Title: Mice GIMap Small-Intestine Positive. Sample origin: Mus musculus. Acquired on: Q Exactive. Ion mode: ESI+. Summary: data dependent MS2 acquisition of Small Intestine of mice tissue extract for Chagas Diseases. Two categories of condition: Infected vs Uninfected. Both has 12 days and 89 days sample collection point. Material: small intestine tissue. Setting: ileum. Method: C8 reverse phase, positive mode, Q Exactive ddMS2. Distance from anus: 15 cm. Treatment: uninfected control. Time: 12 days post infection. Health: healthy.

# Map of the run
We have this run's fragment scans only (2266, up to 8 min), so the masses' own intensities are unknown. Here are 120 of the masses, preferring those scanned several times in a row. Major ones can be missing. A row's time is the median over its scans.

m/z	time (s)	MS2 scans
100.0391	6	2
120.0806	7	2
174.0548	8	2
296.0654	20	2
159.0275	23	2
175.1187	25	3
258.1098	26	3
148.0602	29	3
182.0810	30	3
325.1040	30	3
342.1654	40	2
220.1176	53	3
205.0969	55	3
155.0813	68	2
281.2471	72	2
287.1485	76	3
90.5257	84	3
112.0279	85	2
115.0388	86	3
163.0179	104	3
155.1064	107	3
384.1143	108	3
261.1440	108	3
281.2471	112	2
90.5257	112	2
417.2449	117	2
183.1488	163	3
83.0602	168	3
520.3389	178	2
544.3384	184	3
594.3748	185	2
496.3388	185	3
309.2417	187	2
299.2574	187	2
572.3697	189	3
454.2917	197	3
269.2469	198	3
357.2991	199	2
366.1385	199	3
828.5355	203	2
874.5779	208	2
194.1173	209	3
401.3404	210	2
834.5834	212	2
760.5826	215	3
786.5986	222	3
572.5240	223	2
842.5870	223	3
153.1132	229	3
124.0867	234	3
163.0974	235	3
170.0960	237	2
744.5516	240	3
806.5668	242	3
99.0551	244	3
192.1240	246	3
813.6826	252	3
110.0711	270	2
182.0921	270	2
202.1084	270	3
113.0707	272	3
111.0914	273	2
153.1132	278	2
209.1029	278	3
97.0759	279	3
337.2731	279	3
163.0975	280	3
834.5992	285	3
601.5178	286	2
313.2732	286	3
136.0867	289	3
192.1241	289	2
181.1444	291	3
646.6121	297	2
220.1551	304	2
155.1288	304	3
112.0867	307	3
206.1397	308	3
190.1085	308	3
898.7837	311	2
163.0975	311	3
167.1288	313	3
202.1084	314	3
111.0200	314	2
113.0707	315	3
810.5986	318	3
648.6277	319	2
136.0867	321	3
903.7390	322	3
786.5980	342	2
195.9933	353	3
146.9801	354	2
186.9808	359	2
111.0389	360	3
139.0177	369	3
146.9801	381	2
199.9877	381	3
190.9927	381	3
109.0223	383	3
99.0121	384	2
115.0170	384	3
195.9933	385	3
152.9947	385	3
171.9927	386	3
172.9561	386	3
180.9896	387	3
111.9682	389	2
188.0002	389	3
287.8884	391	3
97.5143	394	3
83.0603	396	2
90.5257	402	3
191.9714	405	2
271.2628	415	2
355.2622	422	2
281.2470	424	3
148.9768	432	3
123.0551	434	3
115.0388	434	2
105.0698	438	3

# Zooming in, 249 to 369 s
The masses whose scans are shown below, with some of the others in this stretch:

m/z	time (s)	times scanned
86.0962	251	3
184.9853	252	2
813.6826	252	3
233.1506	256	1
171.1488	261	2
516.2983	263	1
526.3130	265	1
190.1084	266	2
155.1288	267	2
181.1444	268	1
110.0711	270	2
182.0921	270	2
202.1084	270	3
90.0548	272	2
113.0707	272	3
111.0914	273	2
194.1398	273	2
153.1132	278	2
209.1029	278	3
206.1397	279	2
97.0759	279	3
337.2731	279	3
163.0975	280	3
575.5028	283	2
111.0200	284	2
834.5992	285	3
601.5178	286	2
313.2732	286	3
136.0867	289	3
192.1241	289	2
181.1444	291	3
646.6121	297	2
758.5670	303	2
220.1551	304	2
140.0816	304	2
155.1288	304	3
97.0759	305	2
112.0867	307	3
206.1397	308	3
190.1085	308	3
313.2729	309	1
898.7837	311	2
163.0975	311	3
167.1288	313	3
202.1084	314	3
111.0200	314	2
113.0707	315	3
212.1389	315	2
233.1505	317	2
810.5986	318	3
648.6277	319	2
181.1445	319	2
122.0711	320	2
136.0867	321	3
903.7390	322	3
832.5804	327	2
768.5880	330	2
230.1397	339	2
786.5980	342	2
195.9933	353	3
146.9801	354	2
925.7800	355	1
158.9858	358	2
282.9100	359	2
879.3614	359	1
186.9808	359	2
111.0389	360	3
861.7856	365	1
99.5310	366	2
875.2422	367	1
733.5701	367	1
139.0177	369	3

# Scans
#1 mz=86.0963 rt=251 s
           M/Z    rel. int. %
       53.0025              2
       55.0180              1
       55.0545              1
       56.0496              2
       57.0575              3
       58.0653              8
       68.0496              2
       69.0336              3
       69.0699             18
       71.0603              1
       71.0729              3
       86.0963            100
Ion C5H12N+, likely [M+H]+ of C5H11N; structure open.
Peak formulas, by exact mass: 55.0545 C4H7+; 56.0496 C3H6N+; 58.0653 C3H8N+; 69.0699 C5H9+; 86.0963 precursor

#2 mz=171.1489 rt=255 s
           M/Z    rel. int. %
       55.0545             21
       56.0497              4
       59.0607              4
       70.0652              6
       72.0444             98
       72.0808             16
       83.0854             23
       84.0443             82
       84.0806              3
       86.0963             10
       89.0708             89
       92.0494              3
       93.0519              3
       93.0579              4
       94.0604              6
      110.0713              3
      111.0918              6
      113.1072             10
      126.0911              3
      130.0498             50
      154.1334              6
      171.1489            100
Ion formula probably C9H19N2O+.
Peak formulas, by exact mass: 55.0545 C4H7+; 59.0607 C2H7N2+; 70.0652 C4H8N+; 72.0444 C3H6NO+; 72.0808 C4H10N+; 83.0854 C6H11+; 84.0443 C4H6NO+; 86.0963 C5H12N+; 89.0708 C3H9N2O+; 111.0918 C6H11N2+; 113.1072 C6H13N2+; 171.1489 precursor

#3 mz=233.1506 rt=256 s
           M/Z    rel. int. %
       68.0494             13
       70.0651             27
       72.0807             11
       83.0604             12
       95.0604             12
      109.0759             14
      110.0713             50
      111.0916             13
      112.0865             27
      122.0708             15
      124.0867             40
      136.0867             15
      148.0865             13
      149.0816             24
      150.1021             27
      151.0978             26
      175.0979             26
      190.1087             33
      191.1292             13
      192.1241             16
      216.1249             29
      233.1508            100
Ion formula probably C11H17N6+. Another ion of the same compound would help confirm this.
Peak formulas, by exact mass: 68.0494 C4H6N+; 70.0651 C4H8N+; 72.0807 C4H10N+; 83.0604 C4H7N2+; 95.0604 C5H7N2+; 109.0759 C6H9N2+; 110.0713 C5H8N3+; 111.0916 C6H11N2+; 112.0865 C5H10N3+; 122.0708 C6H8N3+; 124.0867 C6H10N3+; 136.0867 C7H10N3+; 148.0865 C8H10N3+; 149.0816 C7H9N4+; 150.1021 C8H12N3+; 151.0978 C7H11N4+; 175.0979 C9H11N4+; 190.1087 C9H12N5+; 191.1292 C10H15N4+; 192.1241 C9H14N5+; 216.1249 C11H14N5+; 233.1508 precursor

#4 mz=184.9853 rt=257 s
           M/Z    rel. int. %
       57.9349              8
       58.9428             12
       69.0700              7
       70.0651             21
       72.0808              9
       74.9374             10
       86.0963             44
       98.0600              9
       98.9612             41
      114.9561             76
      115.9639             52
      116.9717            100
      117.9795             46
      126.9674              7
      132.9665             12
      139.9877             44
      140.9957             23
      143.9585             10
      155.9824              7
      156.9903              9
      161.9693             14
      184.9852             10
Likely inorganic or metal-containing ion.

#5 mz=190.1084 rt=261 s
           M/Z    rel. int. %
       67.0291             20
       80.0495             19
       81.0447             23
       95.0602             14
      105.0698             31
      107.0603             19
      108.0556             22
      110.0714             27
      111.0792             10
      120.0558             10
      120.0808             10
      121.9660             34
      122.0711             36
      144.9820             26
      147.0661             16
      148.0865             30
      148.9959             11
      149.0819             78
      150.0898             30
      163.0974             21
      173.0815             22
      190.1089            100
The ion is C9H12N5+. This scan alone may not settle the call.
Peak formulas, by exact mass: 67.0291 C3H3N2+; 80.0495 C5H6N+; 81.0447 C4H5N2+; 95.0602 C5H7N2+; 107.0603 C6H7N2+; 108.0556 C5H6N3+; 110.0714 C5H8N3+; 120.0558 C6H6N3+; 122.0711 C6H8N3+; 147.0661 C7H7N4+; 148.0865 C8H10N3+; 149.0819 C7H9N4+; 150.0898 C7H10N4+•; 163.0974 C8H11N4+; 173.0815 C9H9N4+; 190.1089 precursor

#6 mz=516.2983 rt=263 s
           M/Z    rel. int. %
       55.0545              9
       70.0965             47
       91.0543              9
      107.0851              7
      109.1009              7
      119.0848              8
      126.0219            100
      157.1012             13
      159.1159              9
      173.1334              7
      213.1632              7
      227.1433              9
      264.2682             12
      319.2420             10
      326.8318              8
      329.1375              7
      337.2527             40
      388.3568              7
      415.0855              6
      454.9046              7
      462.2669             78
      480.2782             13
[M+H]+ of C26H45NO7S; probably Taurocholic acid, CC(CCC(=O)NCCS(=O)(=O)O)C1CCC2C3C(O)CC4CC(O)CCC4(C)C3CC(O)C12C or a near isomer.
Peak formulas, by exact mass: 55.0545 C4H7+; 91.0543 C7H7+; 107.0851 C8H11+; 109.1009 C8H13+; 119.0848 C9H11+; 126.0219 C2H8NO3S+; 157.1012 C12H13+; 159.1159 C12H15+; 213.1632 C16H21+; 227.1433 C16H19O+; 264.2682 C18H34N+; 319.2420 C24H31+; 337.2527 C24H33O+; 462.2669 C26H40NO4S+; 480.2782 C26H42NO5S+
Possible structures for C26H45NO7S [M+H]+ (probability): Taurocholic acid, CC(CCC(=O)NCCS(=O)(=O)O)C1CCC2C3C(O)CC4CC(O)CCC4(C)C3CC(O)C12C (0.35); taurohyocholic acid, CC(CCC(=O)NCCS(=O)(=O)O)C1CCC2C3C(O)C(O)C4CC(O)CCC4(C)C3CCC12C (0.15); CC(CCC(=O)NCCS(=O)(=O)O)C1CCC2C3(O)CCC4CC(O)CCC4(C)C3CC(O)C12C (0.10); CC(CCC(=O)NCCS(=O)(=O)O)C1CCC2(O)C3C(O)CC4CC(O)CCC4(C)C3CCC12C (0.04); something else (0.36)

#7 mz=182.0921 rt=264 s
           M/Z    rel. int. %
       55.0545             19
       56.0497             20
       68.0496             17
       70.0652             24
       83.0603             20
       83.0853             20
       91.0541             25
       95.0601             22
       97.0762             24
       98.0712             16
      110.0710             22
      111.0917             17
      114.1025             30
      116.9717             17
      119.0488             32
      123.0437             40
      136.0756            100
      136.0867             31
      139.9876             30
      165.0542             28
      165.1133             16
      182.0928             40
Ion formula probably C8H12N3O2+.
Peak formulas, by exact mass: 55.0545 C4H7+; 56.0497 C3H6N+; 68.0496 C4H6N+; 70.0652 C4H8N+; 83.0603 C4H7N2+; 83.0853 C6H11+; 91.0541 C7H7+; 95.0601 C5H7N2+; 97.0762 C5H9N2+; 98.0712 C4H8N3+; 110.0710 C5H8N3+; 111.0917 C6H11N2+; 123.0437 C7H7O2+; 136.0867 C7H10N3+; 182.0928 precursor
Possible structures for C8H11N3O2 [M+H]+ (probability): CC(=O)C(=O)NCCc1cnc[nH]1 (in silico) (0.13); 2-(ethenylamino)-3-(1H-imidazol-5-yl)propanoic acid, C=CNC(Cc1cnc[nH]1)C(=O)O (0.03); something else (0.84)

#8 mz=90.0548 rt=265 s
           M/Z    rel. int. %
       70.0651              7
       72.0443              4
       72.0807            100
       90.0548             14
The ion is C3H8NO2+. Much of the strong signal is not assigned to this ion.

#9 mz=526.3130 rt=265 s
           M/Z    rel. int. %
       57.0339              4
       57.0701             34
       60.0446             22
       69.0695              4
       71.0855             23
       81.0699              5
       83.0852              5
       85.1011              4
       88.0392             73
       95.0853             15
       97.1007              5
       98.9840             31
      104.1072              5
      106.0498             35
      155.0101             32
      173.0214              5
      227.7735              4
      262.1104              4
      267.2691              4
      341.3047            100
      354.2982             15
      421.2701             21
A weak lead: LPS 18:0, C24H48NO9P, [M+H]+.
Peak formulas, by exact mass: 57.0339 C3H5O+; 57.0701 C4H9+; 60.0446 C2H6NO+; 69.0695 C5H9+; 71.0855 C5H11+; 81.0699 C6H9+; 83.0852 C6H11+; 85.1011 C6H13+; 88.0392 C3H6NO2+; 95.0853 C7H11+; 97.1007 C7H13+; 98.9840 H4O4P+; 104.1072 C5H14NO+; 106.0498 C3H8NO3+; 155.0101 C3H8O5P+; 173.0214 C3H10O6P+; 341.3047 C21H41O3+; 421.2701 C21H42O6P+

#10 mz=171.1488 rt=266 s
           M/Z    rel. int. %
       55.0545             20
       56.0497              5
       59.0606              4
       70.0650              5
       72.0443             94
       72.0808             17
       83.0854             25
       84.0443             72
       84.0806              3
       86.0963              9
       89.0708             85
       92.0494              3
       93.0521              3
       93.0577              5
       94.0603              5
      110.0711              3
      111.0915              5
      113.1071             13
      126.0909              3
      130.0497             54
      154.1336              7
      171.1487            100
Ion formula probably C9H19N2O+.
Peak formulas, by exact mass: 55.0545 C4H7+; 56.0497 C3H6N+; 59.0606 C2H7N2+; 70.0650 C4H8N+; 72.0443 C3H6NO+; 72.0808 C4H10N+; 83.0854 C6H11+; 84.0443 C4H6NO+; 86.0963 C5H12N+; 89.0708 C3H9N2O+; 111.0915 C6H11N2+; 113.1071 C6H13N2+; 171.1487 precursor

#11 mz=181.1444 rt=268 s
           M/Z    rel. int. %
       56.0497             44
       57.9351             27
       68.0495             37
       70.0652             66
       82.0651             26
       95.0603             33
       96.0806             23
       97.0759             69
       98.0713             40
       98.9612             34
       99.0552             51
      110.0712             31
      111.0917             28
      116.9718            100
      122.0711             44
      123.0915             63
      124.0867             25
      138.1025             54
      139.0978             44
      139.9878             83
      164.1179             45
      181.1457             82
The ion is C9H17N4+.
Peak formulas, by exact mass: 56.0497 C3H6N+; 68.0495 C4H6N+; 70.0652 C4H8N+; 82.0651 C5H8N+; 95.0603 C5H7N2+; 96.0806 C6H10N+; 97.0759 C5H9N2+; 98.0713 C4H8N3+; 110.0712 C5H8N3+; 111.0917 C6H11N2+; 122.0711 C6H8N3+; 123.0915 C7H11N2+; 124.0867 C6H10N3+; 138.1025 C7H12N3+; 139.0978 C6H11N4+; 164.1179 C9H14N3+; 181.1457 precursor

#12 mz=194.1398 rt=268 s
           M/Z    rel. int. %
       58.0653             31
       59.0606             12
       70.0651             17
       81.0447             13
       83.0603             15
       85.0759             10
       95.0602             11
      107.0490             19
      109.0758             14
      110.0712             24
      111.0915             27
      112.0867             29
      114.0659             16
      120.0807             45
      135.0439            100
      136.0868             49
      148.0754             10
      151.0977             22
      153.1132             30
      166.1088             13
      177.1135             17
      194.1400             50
Ion formula probably C9H16N5+.
Peak formulas, by exact mass: 58.0653 C3H8N+; 59.0606 C2H7N2+; 70.0651 C4H8N+; 81.0447 C4H5N2+; 83.0603 C4H7N2+; 85.0759 C4H9N2+; 95.0602 C5H7N2+; 109.0758 C6H9N2+; 110.0712 C5H8N3+; 111.0915 C6H11N2+; 112.0867 C5H10N3+; 136.0868 C7H10N3+; 151.0977 C7H11N4+; 153.1132 C7H13N4+; 166.1088 C7H12N5+; 194.1400 precursor

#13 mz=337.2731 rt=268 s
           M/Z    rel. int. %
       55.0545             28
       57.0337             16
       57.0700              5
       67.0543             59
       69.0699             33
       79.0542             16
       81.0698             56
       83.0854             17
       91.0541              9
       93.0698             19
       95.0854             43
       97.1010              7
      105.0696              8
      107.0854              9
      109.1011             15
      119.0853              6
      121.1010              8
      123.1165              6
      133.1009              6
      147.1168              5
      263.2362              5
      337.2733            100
Probably MG 18:2, C21H38O4, as [M+H-H2O]+.
Peak formulas, by exact mass: 55.0545 C4H7+; 57.0337 C3H5O+; 57.0700 C4H9+; 67.0543 C5H7+; 69.0699 C5H9+; 79.0542 C6H7+; 81.0698 C6H9+; 83.0854 C6H11+; 91.0541 C7H7+; 93.0698 C7H9+; 95.0854 C7H11+; 97.1010 C7H13+; 105.0696 C8H9+; 107.0854 C8H11+; 109.1011 C8H13+; 119.0853 C9H11+; 121.1010 C9H13+; 123.1165 C9H15+; 133.1009 C10H13+; 147.1168 C11H15+; 263.2362 C18H31O+; 337.2733 precursor

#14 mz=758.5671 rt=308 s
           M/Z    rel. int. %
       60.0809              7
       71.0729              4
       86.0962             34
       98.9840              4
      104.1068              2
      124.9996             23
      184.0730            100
Lipid: PC 34:2 (C42H80NO8P, [M+H]+).
Peak formulas, by exact mass: 60.0809 C3H10N+; 86.0962 C5H12N+; 98.9840 H4O4P+; 124.9996 C2H6O4P+; 184.0730 C5H15NO4P+

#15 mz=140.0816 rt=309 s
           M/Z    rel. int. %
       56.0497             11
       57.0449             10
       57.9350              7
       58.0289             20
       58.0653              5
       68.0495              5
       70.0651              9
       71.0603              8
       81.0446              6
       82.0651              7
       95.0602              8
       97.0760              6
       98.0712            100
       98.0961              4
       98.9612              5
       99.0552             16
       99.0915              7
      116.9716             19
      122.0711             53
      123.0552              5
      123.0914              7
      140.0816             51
The ion is C6H10N3O+.
Peak formulas, by exact mass: 56.0497 C3H6N+; 57.0449 C2H5N2+; 58.0289 C2H4NO+; 58.0653 C3H8N+; 68.0495 C4H6N+; 70.0651 C4H8N+; 71.0603 C3H7N2+; 81.0446 C4H5N2+; 82.0651 C5H8N+; 95.0602 C5H7N2+; 97.0760 C5H9N2+; 98.0712 C4H8N3+; 99.0552 C4H7N2O+; 122.0711 C6H8N3+; 123.0552 C6H7N2O+; 140.0816 precursor

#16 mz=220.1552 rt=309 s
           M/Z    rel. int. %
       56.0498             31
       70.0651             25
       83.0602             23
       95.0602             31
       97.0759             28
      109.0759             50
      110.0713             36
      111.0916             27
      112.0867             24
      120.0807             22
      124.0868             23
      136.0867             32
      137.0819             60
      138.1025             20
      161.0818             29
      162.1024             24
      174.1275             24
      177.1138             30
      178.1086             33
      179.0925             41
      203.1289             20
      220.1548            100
The ion is C11H18N5+. Another ion of the same compound would help confirm this.
Peak formulas, by exact mass: 56.0498 C3H6N+; 70.0651 C4H8N+; 83.0602 C4H7N2+; 95.0602 C5H7N2+; 97.0759 C5H9N2+; 109.0759 C6H9N2+; 110.0713 C5H8N3+; 111.0916 C6H11N2+; 112.0867 C5H10N3+; 120.0807 C8H10N+; 124.0868 C6H10N3+; 136.0867 C7H10N3+; 137.0819 C6H9N4+; 138.1025 C7H12N3+; 161.0818 C8H9N4+; 162.1024 C9H12N3+; 178.1086 C8H12N5+; 203.1289 C11H15N4+; 220.1548 precursor

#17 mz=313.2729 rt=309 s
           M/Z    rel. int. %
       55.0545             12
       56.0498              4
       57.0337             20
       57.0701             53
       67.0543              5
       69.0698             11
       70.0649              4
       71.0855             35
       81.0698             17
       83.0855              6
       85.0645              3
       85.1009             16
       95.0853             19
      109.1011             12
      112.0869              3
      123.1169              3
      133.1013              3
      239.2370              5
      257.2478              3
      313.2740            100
Lipid MG 16:0 (C19H38O4, [M+H-H2O]+); chains and positions are not fixed.
Peak formulas, by exact mass: 55.0545 C4H7+; 57.0337 C3H5O+; 57.0701 C4H9+; 67.0543 C5H7+; 69.0698 C5H9+; 71.0855 C5H11+; 81.0698 C6H9+; 83.0855 C6H11+; 85.0645 C5H9O+; 85.1009 C6H13+; 95.0853 C7H11+; 109.1011 C8H13+; 123.1169 C9H15+; 133.1013 C10H13+; 239.2370 C16H31O+; 257.2478 C16H33O2+; 313.2740 precursor

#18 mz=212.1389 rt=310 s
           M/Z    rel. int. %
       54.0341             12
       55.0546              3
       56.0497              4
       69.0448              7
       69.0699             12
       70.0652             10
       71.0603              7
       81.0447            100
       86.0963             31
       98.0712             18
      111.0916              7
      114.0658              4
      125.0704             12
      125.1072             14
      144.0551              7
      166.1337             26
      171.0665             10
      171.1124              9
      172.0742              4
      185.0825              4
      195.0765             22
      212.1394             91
Ion C10H18N3O2+, likely [M+H]+ of C10H17N3O2; structure open. Class: Carboxylic acids and derivatives.
Peak formulas, by exact mass: 54.0341 C3H4N+; 69.0448 C3H5N2+; 69.0699 C5H9+; 70.0652 C4H8N+; 71.0603 C3H7N2+; 81.0447 C4H5N2+; 86.0963 C5H12N+; 98.0712 C4H8N3+; 111.0916 C6H11N2+; 125.0704 C6H9N2O+; 125.1072 C7H13N2+; 166.1337 C9H16N3+; 171.1124 C8H15N2O2+; 212.1394 precursor

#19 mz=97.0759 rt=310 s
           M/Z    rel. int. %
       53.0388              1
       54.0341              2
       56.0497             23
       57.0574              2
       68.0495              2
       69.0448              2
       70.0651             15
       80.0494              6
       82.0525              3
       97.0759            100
The ion is C5H9N2+.
Peak formulas, by exact mass: 54.0341 C3H4N+; 56.0497 C3H6N+; 68.0495 C4H6N+; 69.0448 C3H5N2+; 70.0651 C4H8N+; 80.0494 C5H6N+; 97.0759 precursor

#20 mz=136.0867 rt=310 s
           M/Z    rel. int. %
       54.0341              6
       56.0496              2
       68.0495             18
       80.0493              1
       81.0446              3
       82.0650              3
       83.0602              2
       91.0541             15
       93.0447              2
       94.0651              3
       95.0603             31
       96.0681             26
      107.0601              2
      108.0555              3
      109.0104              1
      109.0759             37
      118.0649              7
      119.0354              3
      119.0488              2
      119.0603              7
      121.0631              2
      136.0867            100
The ion is C7H10N3+.
Peak formulas, by exact mass: 54.0341 C3H4N+; 56.0496 C3H6N+; 68.0495 C4H6N+; 81.0446 C4H5N2+; 82.0650 C5H8N+; 83.0602 C4H7N2+; 93.0447 C5H5N2+; 94.0651 C6H8N+; 95.0603 C5H7N2+; 107.0601 C6H7N2+; 108.0555 C5H6N3+; 109.0759 C6H9N2+; 119.0603 C7H7N2+; 136.0867 precursor

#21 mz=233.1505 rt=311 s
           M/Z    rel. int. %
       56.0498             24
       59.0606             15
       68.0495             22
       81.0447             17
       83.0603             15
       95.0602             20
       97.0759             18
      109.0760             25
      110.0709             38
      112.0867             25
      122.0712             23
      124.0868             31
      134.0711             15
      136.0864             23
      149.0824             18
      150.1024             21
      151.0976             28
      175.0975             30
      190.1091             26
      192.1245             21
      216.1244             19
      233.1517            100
The ion is C11H17N6+. Another ion of the same compound would help confirm this.
Peak formulas, by exact mass: 56.0498 C3H6N+; 59.0606 C2H7N2+; 68.0495 C4H6N+; 81.0447 C4H5N2+; 83.0603 C4H7N2+; 95.0602 C5H7N2+; 97.0759 C5H9N2+; 109.0760 C6H9N2+; 110.0709 C5H8N3+; 112.0867 C5H10N3+; 122.0712 C6H8N3+; 124.0868 C6H10N3+; 134.0711 C7H8N3+; 136.0864 C7H10N3+; 149.0824 C7H9N4+; 150.1024 C8H12N3+; 151.0976 C7H11N4+; 175.0975 C9H11N4+; 190.1091 C9H12N5+; 192.1245 C9H14N5+; 216.1244 C11H14N5+; 233.1517 precursor

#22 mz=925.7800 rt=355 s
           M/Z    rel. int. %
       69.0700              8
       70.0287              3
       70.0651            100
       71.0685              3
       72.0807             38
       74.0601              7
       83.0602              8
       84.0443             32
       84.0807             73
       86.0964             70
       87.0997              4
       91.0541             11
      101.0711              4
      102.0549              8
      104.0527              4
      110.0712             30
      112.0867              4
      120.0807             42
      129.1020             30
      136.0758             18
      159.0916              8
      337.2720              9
Small ions: 159.0916 C10H11N2+, 136.0758 C8H10NO+, 129.1020 C6H13N2O+, 120.0807 C8H10N+, 110.0712 C5H8N3+, 102.0549 C4H8NO2+, 91.0541 C7H7+, 86.0964 C5H12N+, 84.0807 C5H10N+, 84.0443 C4H6NO+, 83.0602 C4H7N2+, 74.0601 C3H8NO+, 72.0807 C4H10N+, 70.0651 C4H8N+, 69.0700 C5H9+. Possible markers: 136.0758 (tyrosine immonium), 120.0807 (phenylalanine immonium), 110.0712 (histidine immonium).

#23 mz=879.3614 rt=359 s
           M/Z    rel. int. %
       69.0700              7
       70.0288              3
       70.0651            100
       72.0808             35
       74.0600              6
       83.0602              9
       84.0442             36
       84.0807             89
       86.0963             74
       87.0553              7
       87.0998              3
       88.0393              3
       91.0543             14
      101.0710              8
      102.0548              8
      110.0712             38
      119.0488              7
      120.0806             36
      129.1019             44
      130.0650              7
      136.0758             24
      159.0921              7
Small ions: 136.0758 C8H10NO+, 130.0650 C9H8N+, 129.1019 C6H13N2O+, 120.0806 C8H10N+, 110.0712 C5H8N3+, 102.0548 C4H8NO2+, 101.0710 C4H9N2O+, 91.0543 C7H7+, 87.0553 C3H7N2O+, 86.0963 C5H12N+, 84.0807 C5H10N+, 84.0442 C4H6NO+, 83.0602 C4H7N2+, 74.0600 C3H8NO+, 72.0808 C4H10N+, 70.0651 C4H8N+, 69.0700 C5H9+. Possible markers: 136.0758 (tyrosine immonium), 120.0806 (phenylalanine immonium), 110.0712 (histidine immonium).

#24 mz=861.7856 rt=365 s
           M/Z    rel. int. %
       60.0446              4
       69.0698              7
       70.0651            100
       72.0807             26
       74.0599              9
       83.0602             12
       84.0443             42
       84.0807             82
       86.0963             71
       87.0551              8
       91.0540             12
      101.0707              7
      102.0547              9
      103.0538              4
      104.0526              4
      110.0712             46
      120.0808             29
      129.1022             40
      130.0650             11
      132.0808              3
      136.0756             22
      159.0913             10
Small ions: 159.0913 C10H11N2+, 136.0756 C8H10NO+, 130.0650 C9H8N+, 129.1022 C6H13N2O+, 120.0808 C8H10N+, 110.0712 C5H8N3+, 102.0547 C4H8NO2+, 101.0707 C4H9N2O+, 91.0540 C7H7+, 87.0551 C3H7N2O+, 86.0963 C5H12N+, 84.0807 C5H10N+, 84.0443 C4H6NO+, 83.0602 C4H7N2+, 74.0599 C3H8NO+, 72.0807 C4H10N+, 70.0651 C4H8N+, 69.0698 C5H9+. Possible markers: 136.0756 (tyrosine immonium), 120.0808 (phenylalanine immonium), 110.0712 (histidine immonium).

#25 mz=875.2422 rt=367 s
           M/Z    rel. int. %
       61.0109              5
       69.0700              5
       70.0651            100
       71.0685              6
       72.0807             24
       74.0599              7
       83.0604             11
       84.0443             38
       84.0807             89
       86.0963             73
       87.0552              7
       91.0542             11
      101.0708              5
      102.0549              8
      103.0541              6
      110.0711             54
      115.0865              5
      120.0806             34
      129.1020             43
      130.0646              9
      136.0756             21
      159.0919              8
Small ions: 159.0919 C10H11N2+, 136.0756 C8H10NO+, 130.0646 C9H8N+, 129.1020 C6H13N2O+, 120.0806 C8H10N+, 115.0865 C5H11N2O+, 110.0711 C5H8N3+, 103.0541 C8H7+, 102.0549 C4H8NO2+, 101.0708 C4H9N2O+, 91.0542 C7H7+, 87.0552 C3H7N2O+, 86.0963 C5H12N+, 84.0807 C5H10N+, 84.0443 C4H6NO+, 83.0604 C4H7N2+, 74.0599 C3H8NO+, 72.0807 C4H10N+, 70.0651 C4H8N+, 69.0700 C5H9+. Possible markers: 136.0756 (tyrosine immonium), 120.0806 (phenylalanine immonium), 110.0711 (histidine immonium).

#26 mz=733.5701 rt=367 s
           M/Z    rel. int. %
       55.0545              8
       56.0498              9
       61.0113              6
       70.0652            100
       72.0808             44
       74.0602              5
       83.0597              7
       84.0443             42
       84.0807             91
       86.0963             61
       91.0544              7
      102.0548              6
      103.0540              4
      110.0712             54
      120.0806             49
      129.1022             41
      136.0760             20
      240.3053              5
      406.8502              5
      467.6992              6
Small ions: 136.0760 C8H10NO+, 129.1022 C6H13N2O+, 120.0806 C8H10N+, 110.0712 C5H8N3+, 102.0548 C4H8NO2+, 91.0544 C7H7+, 86.0963 C5H12N+, 84.0807 C5H10N+, 84.0443 C4H6NO+, 72.0808 C4H10N+, 70.0652 C4H8N+, 56.0498 C3H6N+, 55.0545 C4H7+. Possible markers: 136.0760 (tyrosine immonium), 120.0806 (phenylalanine immonium), 110.0712 (histidine immonium).

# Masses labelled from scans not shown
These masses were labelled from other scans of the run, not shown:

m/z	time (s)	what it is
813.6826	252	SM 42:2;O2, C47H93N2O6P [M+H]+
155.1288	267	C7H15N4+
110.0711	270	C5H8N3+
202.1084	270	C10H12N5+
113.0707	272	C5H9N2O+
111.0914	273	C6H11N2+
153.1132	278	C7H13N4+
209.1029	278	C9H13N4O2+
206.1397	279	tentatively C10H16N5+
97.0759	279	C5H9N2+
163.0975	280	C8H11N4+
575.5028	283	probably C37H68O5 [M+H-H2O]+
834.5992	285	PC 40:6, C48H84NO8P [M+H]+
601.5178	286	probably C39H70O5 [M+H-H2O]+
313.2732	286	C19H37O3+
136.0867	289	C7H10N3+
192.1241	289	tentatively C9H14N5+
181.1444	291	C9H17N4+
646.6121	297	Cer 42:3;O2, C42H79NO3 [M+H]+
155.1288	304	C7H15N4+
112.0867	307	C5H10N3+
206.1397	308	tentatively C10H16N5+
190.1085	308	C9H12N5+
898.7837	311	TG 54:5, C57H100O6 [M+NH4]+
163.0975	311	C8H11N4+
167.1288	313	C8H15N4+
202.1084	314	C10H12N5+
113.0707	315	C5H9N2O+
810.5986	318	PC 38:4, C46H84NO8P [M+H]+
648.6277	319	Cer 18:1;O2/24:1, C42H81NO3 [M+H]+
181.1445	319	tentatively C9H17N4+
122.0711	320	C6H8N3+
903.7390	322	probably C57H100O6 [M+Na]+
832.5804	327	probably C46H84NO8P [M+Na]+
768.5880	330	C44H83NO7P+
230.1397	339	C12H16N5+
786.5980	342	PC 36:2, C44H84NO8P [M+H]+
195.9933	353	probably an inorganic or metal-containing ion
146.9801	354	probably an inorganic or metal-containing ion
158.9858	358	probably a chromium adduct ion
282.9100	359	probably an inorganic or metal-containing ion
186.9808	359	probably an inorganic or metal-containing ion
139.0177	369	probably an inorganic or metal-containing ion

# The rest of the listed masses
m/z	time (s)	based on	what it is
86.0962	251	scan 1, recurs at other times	probably C5H11N [M+H]+ (perhaps background, or a peak's tail)
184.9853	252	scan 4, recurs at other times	probably an inorganic or metal-containing ion (perhaps background, or a peak's tail)
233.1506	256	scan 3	tentatively C11H17N6+
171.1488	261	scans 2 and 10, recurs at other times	tentatively C9H19N2O+ (perhaps background, or a peak's tail)
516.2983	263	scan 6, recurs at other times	likely Taurocholic acid or an isomer, C26H45NO7S [M+H]+ (perhaps background, or a peak's tail)
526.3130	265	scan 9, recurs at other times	tentatively LPS 18:0, C24H48NO9P [M+H]+ (perhaps background, or a peak's tail)
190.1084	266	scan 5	probably C9H12N5+
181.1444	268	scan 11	C9H17N4+
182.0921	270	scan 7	tentatively C8H12N3O2+
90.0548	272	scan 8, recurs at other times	probably C3H8NO2+ (the spectrum may be mixed) (perhaps background, or a peak's tail)
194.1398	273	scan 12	tentatively C9H16N5+
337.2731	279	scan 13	likely MG 18:2, C21H38O4 [M+H-H2O]+
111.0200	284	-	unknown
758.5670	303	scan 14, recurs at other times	PC 34:2, C42H80NO8P [M+H]+ (perhaps background, or a peak's tail)
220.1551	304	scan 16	probably C11H18N5+
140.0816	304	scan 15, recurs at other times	C6H10N3O+ (perhaps background, or a peak's tail)
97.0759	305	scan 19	C5H9N2+
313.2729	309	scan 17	MG 16:0, C19H38O4 [M+H-H2O]+
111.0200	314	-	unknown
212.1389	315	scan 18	probably C10H17N3O2 [M+H]+
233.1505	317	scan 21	probably C11H17N6+
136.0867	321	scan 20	C7H10N3+
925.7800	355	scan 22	unknown
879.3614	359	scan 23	unknown
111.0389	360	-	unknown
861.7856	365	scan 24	unknown
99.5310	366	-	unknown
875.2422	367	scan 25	unknown
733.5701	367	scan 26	unknown